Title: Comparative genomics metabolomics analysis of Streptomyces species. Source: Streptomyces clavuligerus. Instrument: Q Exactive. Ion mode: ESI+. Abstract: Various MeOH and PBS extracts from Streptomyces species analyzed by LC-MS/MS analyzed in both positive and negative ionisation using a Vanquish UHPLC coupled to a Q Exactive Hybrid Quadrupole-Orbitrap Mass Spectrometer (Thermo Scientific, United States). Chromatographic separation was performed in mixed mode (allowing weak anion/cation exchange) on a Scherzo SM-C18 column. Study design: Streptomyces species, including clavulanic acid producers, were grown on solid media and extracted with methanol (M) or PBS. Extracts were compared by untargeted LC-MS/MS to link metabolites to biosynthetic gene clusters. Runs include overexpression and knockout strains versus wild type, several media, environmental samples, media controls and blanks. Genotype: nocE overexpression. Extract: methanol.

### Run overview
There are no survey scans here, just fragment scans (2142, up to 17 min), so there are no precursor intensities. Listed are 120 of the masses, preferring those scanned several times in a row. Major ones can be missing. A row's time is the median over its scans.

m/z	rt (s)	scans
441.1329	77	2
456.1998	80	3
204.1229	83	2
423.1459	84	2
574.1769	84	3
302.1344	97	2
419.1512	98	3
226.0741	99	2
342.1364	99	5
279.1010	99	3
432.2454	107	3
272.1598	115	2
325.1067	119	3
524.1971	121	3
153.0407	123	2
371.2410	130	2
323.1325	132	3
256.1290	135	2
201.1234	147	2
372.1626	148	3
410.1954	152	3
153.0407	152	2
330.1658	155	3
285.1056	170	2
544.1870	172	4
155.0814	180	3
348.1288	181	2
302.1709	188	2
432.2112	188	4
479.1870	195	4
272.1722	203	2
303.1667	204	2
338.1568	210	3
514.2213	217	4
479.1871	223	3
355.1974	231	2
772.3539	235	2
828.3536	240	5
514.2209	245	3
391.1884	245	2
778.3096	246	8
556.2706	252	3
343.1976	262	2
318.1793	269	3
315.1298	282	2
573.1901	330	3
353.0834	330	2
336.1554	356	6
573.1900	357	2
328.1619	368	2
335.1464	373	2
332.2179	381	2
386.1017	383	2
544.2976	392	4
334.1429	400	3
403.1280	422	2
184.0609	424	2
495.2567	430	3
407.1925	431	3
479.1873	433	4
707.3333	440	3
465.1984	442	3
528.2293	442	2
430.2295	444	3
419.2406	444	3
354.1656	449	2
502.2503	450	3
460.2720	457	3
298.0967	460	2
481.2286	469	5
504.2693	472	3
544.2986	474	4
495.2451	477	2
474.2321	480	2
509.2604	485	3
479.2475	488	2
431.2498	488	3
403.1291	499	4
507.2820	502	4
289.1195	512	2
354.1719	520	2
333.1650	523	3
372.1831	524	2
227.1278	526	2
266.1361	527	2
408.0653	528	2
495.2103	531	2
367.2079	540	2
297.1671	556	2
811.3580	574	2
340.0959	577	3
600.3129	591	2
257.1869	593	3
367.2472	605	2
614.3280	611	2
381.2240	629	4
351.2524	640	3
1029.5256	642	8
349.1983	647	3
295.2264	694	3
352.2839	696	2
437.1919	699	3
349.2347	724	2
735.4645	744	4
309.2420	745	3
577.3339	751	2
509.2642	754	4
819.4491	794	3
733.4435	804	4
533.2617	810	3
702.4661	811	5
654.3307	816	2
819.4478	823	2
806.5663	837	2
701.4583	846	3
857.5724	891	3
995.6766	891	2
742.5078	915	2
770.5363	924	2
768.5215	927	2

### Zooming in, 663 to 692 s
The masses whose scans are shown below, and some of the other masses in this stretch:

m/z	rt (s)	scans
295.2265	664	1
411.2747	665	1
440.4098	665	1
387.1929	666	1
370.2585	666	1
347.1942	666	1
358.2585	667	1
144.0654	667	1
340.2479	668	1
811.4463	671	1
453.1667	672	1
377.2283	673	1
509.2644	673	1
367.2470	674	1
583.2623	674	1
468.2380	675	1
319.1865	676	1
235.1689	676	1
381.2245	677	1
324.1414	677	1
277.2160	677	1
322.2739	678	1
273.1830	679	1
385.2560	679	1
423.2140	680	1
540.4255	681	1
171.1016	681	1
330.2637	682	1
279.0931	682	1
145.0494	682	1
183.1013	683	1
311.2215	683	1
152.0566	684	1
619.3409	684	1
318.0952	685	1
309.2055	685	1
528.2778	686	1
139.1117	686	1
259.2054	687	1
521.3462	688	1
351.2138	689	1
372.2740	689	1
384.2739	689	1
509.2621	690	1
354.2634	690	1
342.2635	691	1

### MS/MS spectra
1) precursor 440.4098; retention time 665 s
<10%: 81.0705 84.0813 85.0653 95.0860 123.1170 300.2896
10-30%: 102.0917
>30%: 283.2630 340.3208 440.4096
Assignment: C27H54NO3+; most likely C27H53NO3 as [M+H]+. No structure assigned. Estimated probability 0.97. Likely class: Fatty Acyls.
Peak assignments: 81.0705 C6H9+; 84.0813 C5H10N+; 85.0653 C5H9O+; 95.0860 C7H11+; 102.0917 C5H12NO+; 123.1170 C9H15+; 283.2630 C18H35O2+; 300.2896 C18H38NO2+; 340.3208 C21H42NO2+; 440.4096 C27H54NO3+ (precursor)
Structure candidates for C27H53NO3 [M+H]+, most likely first: 20% CCCCCCCCCCCCCCCC(=O)OCCN1C(C)(C)CC(O)CC1(C)C (in silico); 80% none of these

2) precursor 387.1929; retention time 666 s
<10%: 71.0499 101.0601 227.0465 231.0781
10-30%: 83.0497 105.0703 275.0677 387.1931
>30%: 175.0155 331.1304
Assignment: Best ion formula, uncertain: C21H27N2O5+. A better scan would help confirm this. Estimated probability 0.69.
Peak assignments: 71.0499 C4H7O+; 83.0497 C5H7O+; 101.0601 C5H9O2+; 105.0703 C8H9+; 227.0465 C12H7N2O3+; 275.0677 C13H11N2O5+; 331.1304 C17H19N2O5+ loss of C4H8; 387.1931 C21H27N2O5+ (precursor)

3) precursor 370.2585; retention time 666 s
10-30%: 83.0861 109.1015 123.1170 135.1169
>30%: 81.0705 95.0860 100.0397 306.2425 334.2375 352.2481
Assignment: C20H36NO5+; most likely C20H35NO5 as [M+H]+. No structure assigned. Estimated probability 0.80.
Peak assignments: 81.0705 C6H9+; 83.0861 C6H11+; 95.0860 C7H11+; 100.0397 C4H6NO2+; 109.1015 C8H13+; 123.1170 C9H15+; 135.1169 C10H15+; 306.2425 C19H32NO2+ loss of CH2O2 + H2O; 334.2375 C20H32NO3+ loss of 2 H2O; 352.2481 C20H34NO4+ loss of H2O

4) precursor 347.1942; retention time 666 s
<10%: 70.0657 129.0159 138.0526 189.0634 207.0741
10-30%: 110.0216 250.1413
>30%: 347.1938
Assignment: Best ion formula, uncertain: C17H28N2NaO4+. Estimated probability 0.84.
Peak assignments: 70.0657 C4H8N+; 110.0216 C3H5NNaO2+; 129.0159 C3H6NaO4+; 138.0526 C5H9NNaO2+; 189.0634 C8H10N2NaO2+; 207.0741 C8H12N2NaO3+; 250.1413 C12H21NNaO3+ loss of C5H7NO; 347.1938 C17H28N2NaO4+ (precursor)
Structure candidates for C17H28N2O4 [M+Na]+, most likely first: 12% CC(C)C(NC(=O)C1CCCCC1)C(=O)N1CCCC1C(=O)O; 88% none of these

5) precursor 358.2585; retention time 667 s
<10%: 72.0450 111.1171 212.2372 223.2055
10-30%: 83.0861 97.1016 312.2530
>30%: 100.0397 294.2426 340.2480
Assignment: C19H36NO5+; most likely C19H35NO5 as [M+H]+. No structure assigned. Estimated probability 0.97.
Peak assignments: 72.0450 C3H6NO+; 83.0861 C6H11+; 97.1016 C7H13+; 100.0397 C4H6NO2+; 111.1171 C8H15+; 212.2372 C14H30N+; 223.2055 C15H27O+; 294.2426 C18H32NO2+ loss of CH2O2 + H2O; 312.2530 C18H34NO3+ loss of CH2O2; 340.2480 C19H34NO4+ loss of H2O

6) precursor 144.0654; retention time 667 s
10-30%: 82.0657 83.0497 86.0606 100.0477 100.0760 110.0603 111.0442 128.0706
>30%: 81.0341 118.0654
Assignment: Composition C6H10NO3+; not identified further.

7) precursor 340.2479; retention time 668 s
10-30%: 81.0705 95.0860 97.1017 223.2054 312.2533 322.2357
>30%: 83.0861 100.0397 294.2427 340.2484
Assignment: Elutes with scan 5, and the two masses fit one molecule, C19H35NO5, as [M+H]+ there and [M+H-H2O]+ here. That would make the ion C19H34NO4+.
Peak assignments: 81.0705 C6H9+; 83.0861 C6H11+; 95.0860 C7H11+; 97.1017 C7H13+; 100.0397 C4H6NO2+; 223.2054 C15H27O+; 294.2427 C18H32NO2+ loss of CH2O2; 312.2533 C18H34NO3+ loss of CO; 340.2484 C19H34NO4+ (precursor)

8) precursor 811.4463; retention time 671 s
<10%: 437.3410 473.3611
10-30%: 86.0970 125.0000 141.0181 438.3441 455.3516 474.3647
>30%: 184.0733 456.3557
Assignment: By mass alone: 86.0970 C5H12N+.

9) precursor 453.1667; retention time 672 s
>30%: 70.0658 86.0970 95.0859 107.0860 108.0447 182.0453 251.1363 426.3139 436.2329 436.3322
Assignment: By mass alone: 108.0447 C6H6NO+, 107.0860 C8H11+, 95.0859 C7H11+, 86.0970 C5H12N+, 70.0658 C4H8N+. Possible markers: 86.0970 (leucine or isoleucine immonium), 70.0658 (proline immonium).

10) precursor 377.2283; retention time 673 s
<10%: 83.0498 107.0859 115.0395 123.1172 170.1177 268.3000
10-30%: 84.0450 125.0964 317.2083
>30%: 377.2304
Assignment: Neutral losses: C2H4O2 to 317.2083. Candidate ion formulas, none certain: C17H33N2O7+, score 0.87. Top candidate: [M+H]+ of C17H32N2O7. Under C17H33N2O7+: peaks explained: 317.2083 C15H29N2O5+, 170.1177 C9H16NO2+, 125.0964 C8H13O+, 123.1172 C9H15+, 115.0395 C5H7O3+, 107.0859 C8H11+, 84.0450 C4H6NO+, 83.0498 C5H7O+.

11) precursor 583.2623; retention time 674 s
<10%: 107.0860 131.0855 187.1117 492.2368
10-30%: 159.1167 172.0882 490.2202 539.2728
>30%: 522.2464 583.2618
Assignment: Level 2: Geldanamycin | C29H40N2O9 | [M+Na]+ | COc1c(O)cc2c(O)c1C=C(C)CC(OC)C(O)C(C)C=C(C)C(OC(N)=O)C(OC)C=CC=C(C)C(=O)N2.
Peak assignments: 107.0860 C8H11+; 131.0855 C10H11+; 159.1167 C12H15+; 172.0882 C12H12O+•; 187.1117 C13H15O+; 490.2202 C27H33NNaO6+ loss of C2H7NO3; 492.2368 C27H35NNaO6+ loss of C2H5NO3; 522.2464 C28H37NNaO7+ loss of CH3NO2; 539.2728 C28H40N2NaO7+ loss of CO2; 583.2618 C29H40N2NaO9+ (precursor)

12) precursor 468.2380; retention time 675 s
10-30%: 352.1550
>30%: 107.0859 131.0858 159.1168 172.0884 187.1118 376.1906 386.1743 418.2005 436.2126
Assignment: Composition C27H34NO6+; not identified further. Estimated probability 0.99.
Peak assignments: 107.0859 C8H11+; 131.0858 C10H11+; 159.1168 C12H15+; 172.0884 C12H12O+•; 187.1118 C13H15O+; 352.1550 C21H22NO4+; 376.1906 C24H26NO3+ loss of C3H8O3; 386.1743 C22H26O6+•; 436.2126 C26H30NO5+ loss of CH4O
Structure candidates for C27H37NO8 [M+H-2H2O]+, most likely first: 15% COC1CCC=C(C)C(=O)NC2=CC(=O)C(=O)C(=C2O)C2OC(C(C)C=C(C)C1O)C(OC)CC2C; 85% none of these

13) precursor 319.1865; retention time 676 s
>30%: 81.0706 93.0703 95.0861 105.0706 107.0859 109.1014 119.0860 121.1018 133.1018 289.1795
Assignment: By mass alone: 121.1018 C9H13+, 119.0860 C9H11+, 109.1014 C8H13+, 107.0859 C8H11+, 105.0706 C8H9+, 95.0861 C7H11+, 93.0703 C7H9+, 81.0706 C6H9+.

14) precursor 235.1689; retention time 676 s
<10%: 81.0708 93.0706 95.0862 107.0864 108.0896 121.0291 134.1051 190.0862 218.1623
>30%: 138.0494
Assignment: C15H23O2+; most likely C15H22O2 as [M+H]+. No structure assigned. Some main peaks are unassigned, so the spectrum may be mixed.

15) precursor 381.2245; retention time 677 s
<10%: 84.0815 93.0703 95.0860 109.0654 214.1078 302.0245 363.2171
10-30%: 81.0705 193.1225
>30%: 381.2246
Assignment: By mass alone: 109.0654 C7H9O+, 95.0860 C7H11+, 93.0703 C7H9+, 84.0815 C5H10N+, 81.0705 C6H9+. Possible markers: 84.0815 (lysine or pipecolate immonium).

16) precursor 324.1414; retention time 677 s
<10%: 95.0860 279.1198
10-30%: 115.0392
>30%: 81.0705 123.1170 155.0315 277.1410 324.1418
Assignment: C14H23NNaO6+; most likely C14H23NO6 as [M+Na]+. No structure assigned. Estimated probability 0.97. Likely class: Fatty Acyls.
Peak assignments: 81.0705 C6H9+; 95.0860 C7H11+; 115.0392 C5H7O3+; 123.1170 C9H15+; 155.0315 C5H8NaO4+; 324.1418 C14H23NNaO6+ (precursor)

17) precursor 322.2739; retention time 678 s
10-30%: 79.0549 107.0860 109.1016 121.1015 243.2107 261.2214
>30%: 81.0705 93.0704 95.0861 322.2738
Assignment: Tentatively the lipid NAE 18:3 (C20H35NO2, [M+H]+). Estimated probability 0.57.
Peak assignments: 79.0549 C6H7+; 81.0705 C6H9+; 93.0704 C7H9+; 95.0861 C7H11+; 107.0860 C8H11+; 109.1016 C8H13+; 121.1015 C9H13+; 243.2107 C18H27+; 261.2214 C18H29O+ loss of C2H7NO; 322.2738 C20H36NO2+ (precursor)

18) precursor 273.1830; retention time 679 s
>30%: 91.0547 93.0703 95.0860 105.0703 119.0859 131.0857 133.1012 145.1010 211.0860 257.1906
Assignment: By mass alone: 145.1010 C11H13+, 133.1012 C10H13+, 119.0859 C9H11+, 105.0703 C8H9+, 95.0860 C7H11+, 93.0703 C7H9+, 91.0547 C7H7+. Possible markers: 91.0547 (benzyl or tropylium).

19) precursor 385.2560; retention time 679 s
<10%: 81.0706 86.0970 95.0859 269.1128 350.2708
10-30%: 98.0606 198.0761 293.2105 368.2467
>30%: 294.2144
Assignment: By mass alone: 98.0606 C5H8NO+, 95.0859 C7H11+, 86.0970 C5H12N+, 81.0706 C6H9+.

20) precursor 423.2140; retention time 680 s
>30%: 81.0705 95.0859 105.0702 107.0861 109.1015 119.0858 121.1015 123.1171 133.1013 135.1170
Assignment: By mass alone: 135.1170 C10H15+, 133.1013 C10H13+, 123.1171 C9H15+, 121.1015 C9H13+, 119.0858 C9H11+, 109.1015 C8H13+, 107.0861 C8H11+, 105.0702 C8H9+, 95.0859 C7H11+, 81.0705 C6H9+.

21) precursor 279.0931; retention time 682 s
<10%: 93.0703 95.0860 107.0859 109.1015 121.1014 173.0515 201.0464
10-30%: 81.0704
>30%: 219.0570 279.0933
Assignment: Composition C18H16OP+; not identified further.

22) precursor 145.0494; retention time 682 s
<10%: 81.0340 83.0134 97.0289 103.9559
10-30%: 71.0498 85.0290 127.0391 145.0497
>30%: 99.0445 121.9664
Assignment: Composition C6H9O4+; not identified further. Estimated probability 1.00.
Peak assignments: 71.0498 C4H7O+ loss of C2H2O3; 81.0340 C5H5O+ loss of CH2O2 + H2O; 83.0134 C4H3O2+ loss of C2H6O2; 85.0290 C4H5O2+ loss of C2H4O2; 97.0289 C5H5O2+ loss of CH4O2; 99.0445 C5H7O2+ loss of CH2O2; 127.0391 C6H7O3+ loss of H2O; 145.0497 C6H9O4+ (precursor)

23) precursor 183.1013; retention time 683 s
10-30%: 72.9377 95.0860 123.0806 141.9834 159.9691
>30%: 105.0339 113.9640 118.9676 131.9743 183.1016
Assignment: Composition C10H15O3+; not identified further. Some main peaks are unassigned, so the spectrum may be mixed.

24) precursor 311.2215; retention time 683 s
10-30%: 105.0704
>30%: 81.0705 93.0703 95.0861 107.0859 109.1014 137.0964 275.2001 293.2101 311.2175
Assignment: Composition C18H31O4+; not identified further. Estimated probability 1.00. Likely class: Fatty Acyls.
Peak assignments: 81.0705 C6H9+; 93.0703 C7H9+; 95.0861 C7H11+; 105.0704 C8H9+; 107.0859 C8H11+; 109.1014 C8H13+; 137.0964 C9H13O+

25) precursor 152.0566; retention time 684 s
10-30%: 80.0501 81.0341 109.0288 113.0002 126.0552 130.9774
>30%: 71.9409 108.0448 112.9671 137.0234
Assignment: By mass alone: 109.0288 C6H5O2+, 108.0448 C6H6NO+, 81.0341 C5H5O+.

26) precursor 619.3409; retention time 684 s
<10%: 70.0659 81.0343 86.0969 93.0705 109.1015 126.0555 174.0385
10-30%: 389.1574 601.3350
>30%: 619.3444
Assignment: By mass alone: 126.0555 C6H8NO2+, 109.1015 C8H13+, 93.0705 C7H9+, 86.0969 C5H12N+. Possible markers: 86.0969 (leucine or isoleucine immonium).

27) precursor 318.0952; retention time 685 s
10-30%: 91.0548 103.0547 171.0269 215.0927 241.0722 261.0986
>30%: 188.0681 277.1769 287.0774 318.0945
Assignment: C14H17NNaO6+; most likely C14H17NO6 as [M+Na]+. No structure assigned. Estimated probability 0.81. Likely class: Carboxylic acids and derivatives. A better scan would help confirm this.
Peak assignments: 91.0548 C7H7+; 103.0547 C8H7+; 171.0269 C5H8NaO5+; 188.0681 C9H11NNaO2+; 215.0927 C10H15O5+; 241.0722 C12H12NNaO3+•; 261.0986 C12H16NNaO4+•; 287.0774 C13H14NNaO5+•; 318.0945 C14H17NNaO6+ (precursor)

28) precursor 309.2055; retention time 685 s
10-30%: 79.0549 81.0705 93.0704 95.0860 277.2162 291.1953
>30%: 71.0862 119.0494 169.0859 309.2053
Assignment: Composition C18H29O4+; not identified further. A better scan would help confirm this. Estimated probability 0.96.
Peak assignments: 71.0862 C5H11+; 79.0549 C6H7+; 81.0705 C6H9+; 93.0704 C7H9+; 95.0860 C7H11+; 119.0494 C8H7O+; 169.0859 C9H13O3+; 291.1953 C18H27O3+ loss of H2O; 309.2053 C18H29O4+ (precursor)

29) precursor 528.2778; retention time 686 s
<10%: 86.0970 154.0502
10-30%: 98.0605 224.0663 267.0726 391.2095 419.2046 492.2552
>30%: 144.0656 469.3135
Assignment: By mass alone: 154.0502 C7H8NO3+, 144.0656 C6H10NO3+, 98.0605 C5H8NO+, 86.0970 C5H12N+.

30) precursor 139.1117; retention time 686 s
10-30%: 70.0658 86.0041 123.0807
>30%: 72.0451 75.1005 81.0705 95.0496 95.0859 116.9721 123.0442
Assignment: By mass alone: 123.0807 C8H11O+, 95.0859 C7H11+, 95.0496 C6H7O+, 81.0705 C6H9+, 70.0658 C4H8N+. Possible markers: 70.0658 (proline immonium).

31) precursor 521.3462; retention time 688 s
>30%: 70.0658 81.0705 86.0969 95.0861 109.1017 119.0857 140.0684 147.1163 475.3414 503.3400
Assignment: Neutral losses: CH2O2 to 475.3414. By mass alone: 119.0857 C9H11+, 109.1017 C8H13+, 95.0861 C7H11+, 86.0969 C5H12N+, 81.0705 C6H9+, 70.0658 C4H8N+. Possible markers: 86.0969 (leucine or isoleucine immonium), 70.0658 (proline immonium).

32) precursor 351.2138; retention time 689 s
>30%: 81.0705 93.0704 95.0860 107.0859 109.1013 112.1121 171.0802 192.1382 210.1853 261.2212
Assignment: By mass alone: 112.1121 C7H14N+, 109.1013 C8H13+, 107.0859 C8H11+, 95.0860 C7H11+, 93.0704 C7H9+, 81.0705 C6H9+.

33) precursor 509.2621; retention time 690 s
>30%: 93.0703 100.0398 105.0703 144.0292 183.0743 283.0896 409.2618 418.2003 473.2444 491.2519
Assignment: Neutral losses: H2O to 491.2519, C3H9NO2 to 418.2003. By mass alone: 144.0292 C5H6NO4+, 105.0703 C8H9+, 100.0398 C4H6NO2+, 93.0703 C7H9+.

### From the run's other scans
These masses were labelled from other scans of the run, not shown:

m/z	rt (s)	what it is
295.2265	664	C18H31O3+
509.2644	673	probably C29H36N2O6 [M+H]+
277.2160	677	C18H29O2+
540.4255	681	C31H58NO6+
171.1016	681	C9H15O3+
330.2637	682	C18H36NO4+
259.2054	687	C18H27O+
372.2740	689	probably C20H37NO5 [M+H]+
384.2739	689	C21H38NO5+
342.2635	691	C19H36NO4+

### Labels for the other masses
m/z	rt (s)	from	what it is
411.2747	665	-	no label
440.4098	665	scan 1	probably C27H53NO3 [M+H]+
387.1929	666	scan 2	tentatively C21H27N2O5+
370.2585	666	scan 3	probably C20H35NO5 [M+H]+
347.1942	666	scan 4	tentatively C17H28N2NaO4+
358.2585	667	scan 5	probably C19H35NO5 [M+H]+
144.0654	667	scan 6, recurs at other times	probably C6H10NO3+ (perhaps background, or a peak's tail)
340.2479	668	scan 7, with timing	probably [M+H-H2O]+ of the molecule that gives 358.2585 (C19H35NO5)
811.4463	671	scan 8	no label
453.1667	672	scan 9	no label
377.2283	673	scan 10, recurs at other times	no label (perhaps background, or a peak's tail)
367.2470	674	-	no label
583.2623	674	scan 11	putatively Geldanamycin, C29H40N2O9 [M+Na]+
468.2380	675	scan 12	C27H34NO6+
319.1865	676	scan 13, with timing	probably [M+NH4]+ of the molecule that gives 324.1414 (C14H23NO6)
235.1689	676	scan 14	probably C15H22O2 [M+H]+ (the spectrum may be mixed)
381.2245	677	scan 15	no label
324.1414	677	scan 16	probably C14H23NO6 [M+Na]+
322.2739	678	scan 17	tentatively NAE 18:3, C20H35NO2 [M+H]+
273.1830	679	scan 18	no label
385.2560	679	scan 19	no label
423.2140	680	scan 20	no label
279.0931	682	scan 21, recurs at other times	probably C18H16OP+ (perhaps background, or a peak's tail)
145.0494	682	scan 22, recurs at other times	C6H9O4+ (perhaps background, or a peak's tail)
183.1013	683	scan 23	probably C10H15O3+ (the spectrum may be mixed)
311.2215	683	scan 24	C18H31O4+
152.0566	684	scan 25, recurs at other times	no label (perhaps background, or a peak's tail)
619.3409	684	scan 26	no label
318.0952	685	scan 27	probably C14H17NO6 [M+Na]+
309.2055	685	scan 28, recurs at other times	probably C18H29O4+ (perhaps background, or a peak's tail)
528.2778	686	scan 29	no label
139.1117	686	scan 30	no label
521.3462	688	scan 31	no label
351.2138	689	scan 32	no label
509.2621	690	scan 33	no label
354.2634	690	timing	probably [M+H-H2O]+ of the molecule that gives 372.2740 (C20H37NO5)

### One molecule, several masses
- At 667 s, 2 masses probably come from one molecule, C19H35NO5: 358.2585 [M+H]+ and 340.2479 [M+H-H2O]+.
- At 677 s, 2 masses probably come from one molecule, C14H23NO6: 324.1414 [M+Na]+ and 319.1865 [M+NH4]+.
- At 689 s, 2 masses probably come from one molecule, C20H37NO5: 372.2740 [M+H]+ and 354.2634 [M+H-H2O]+.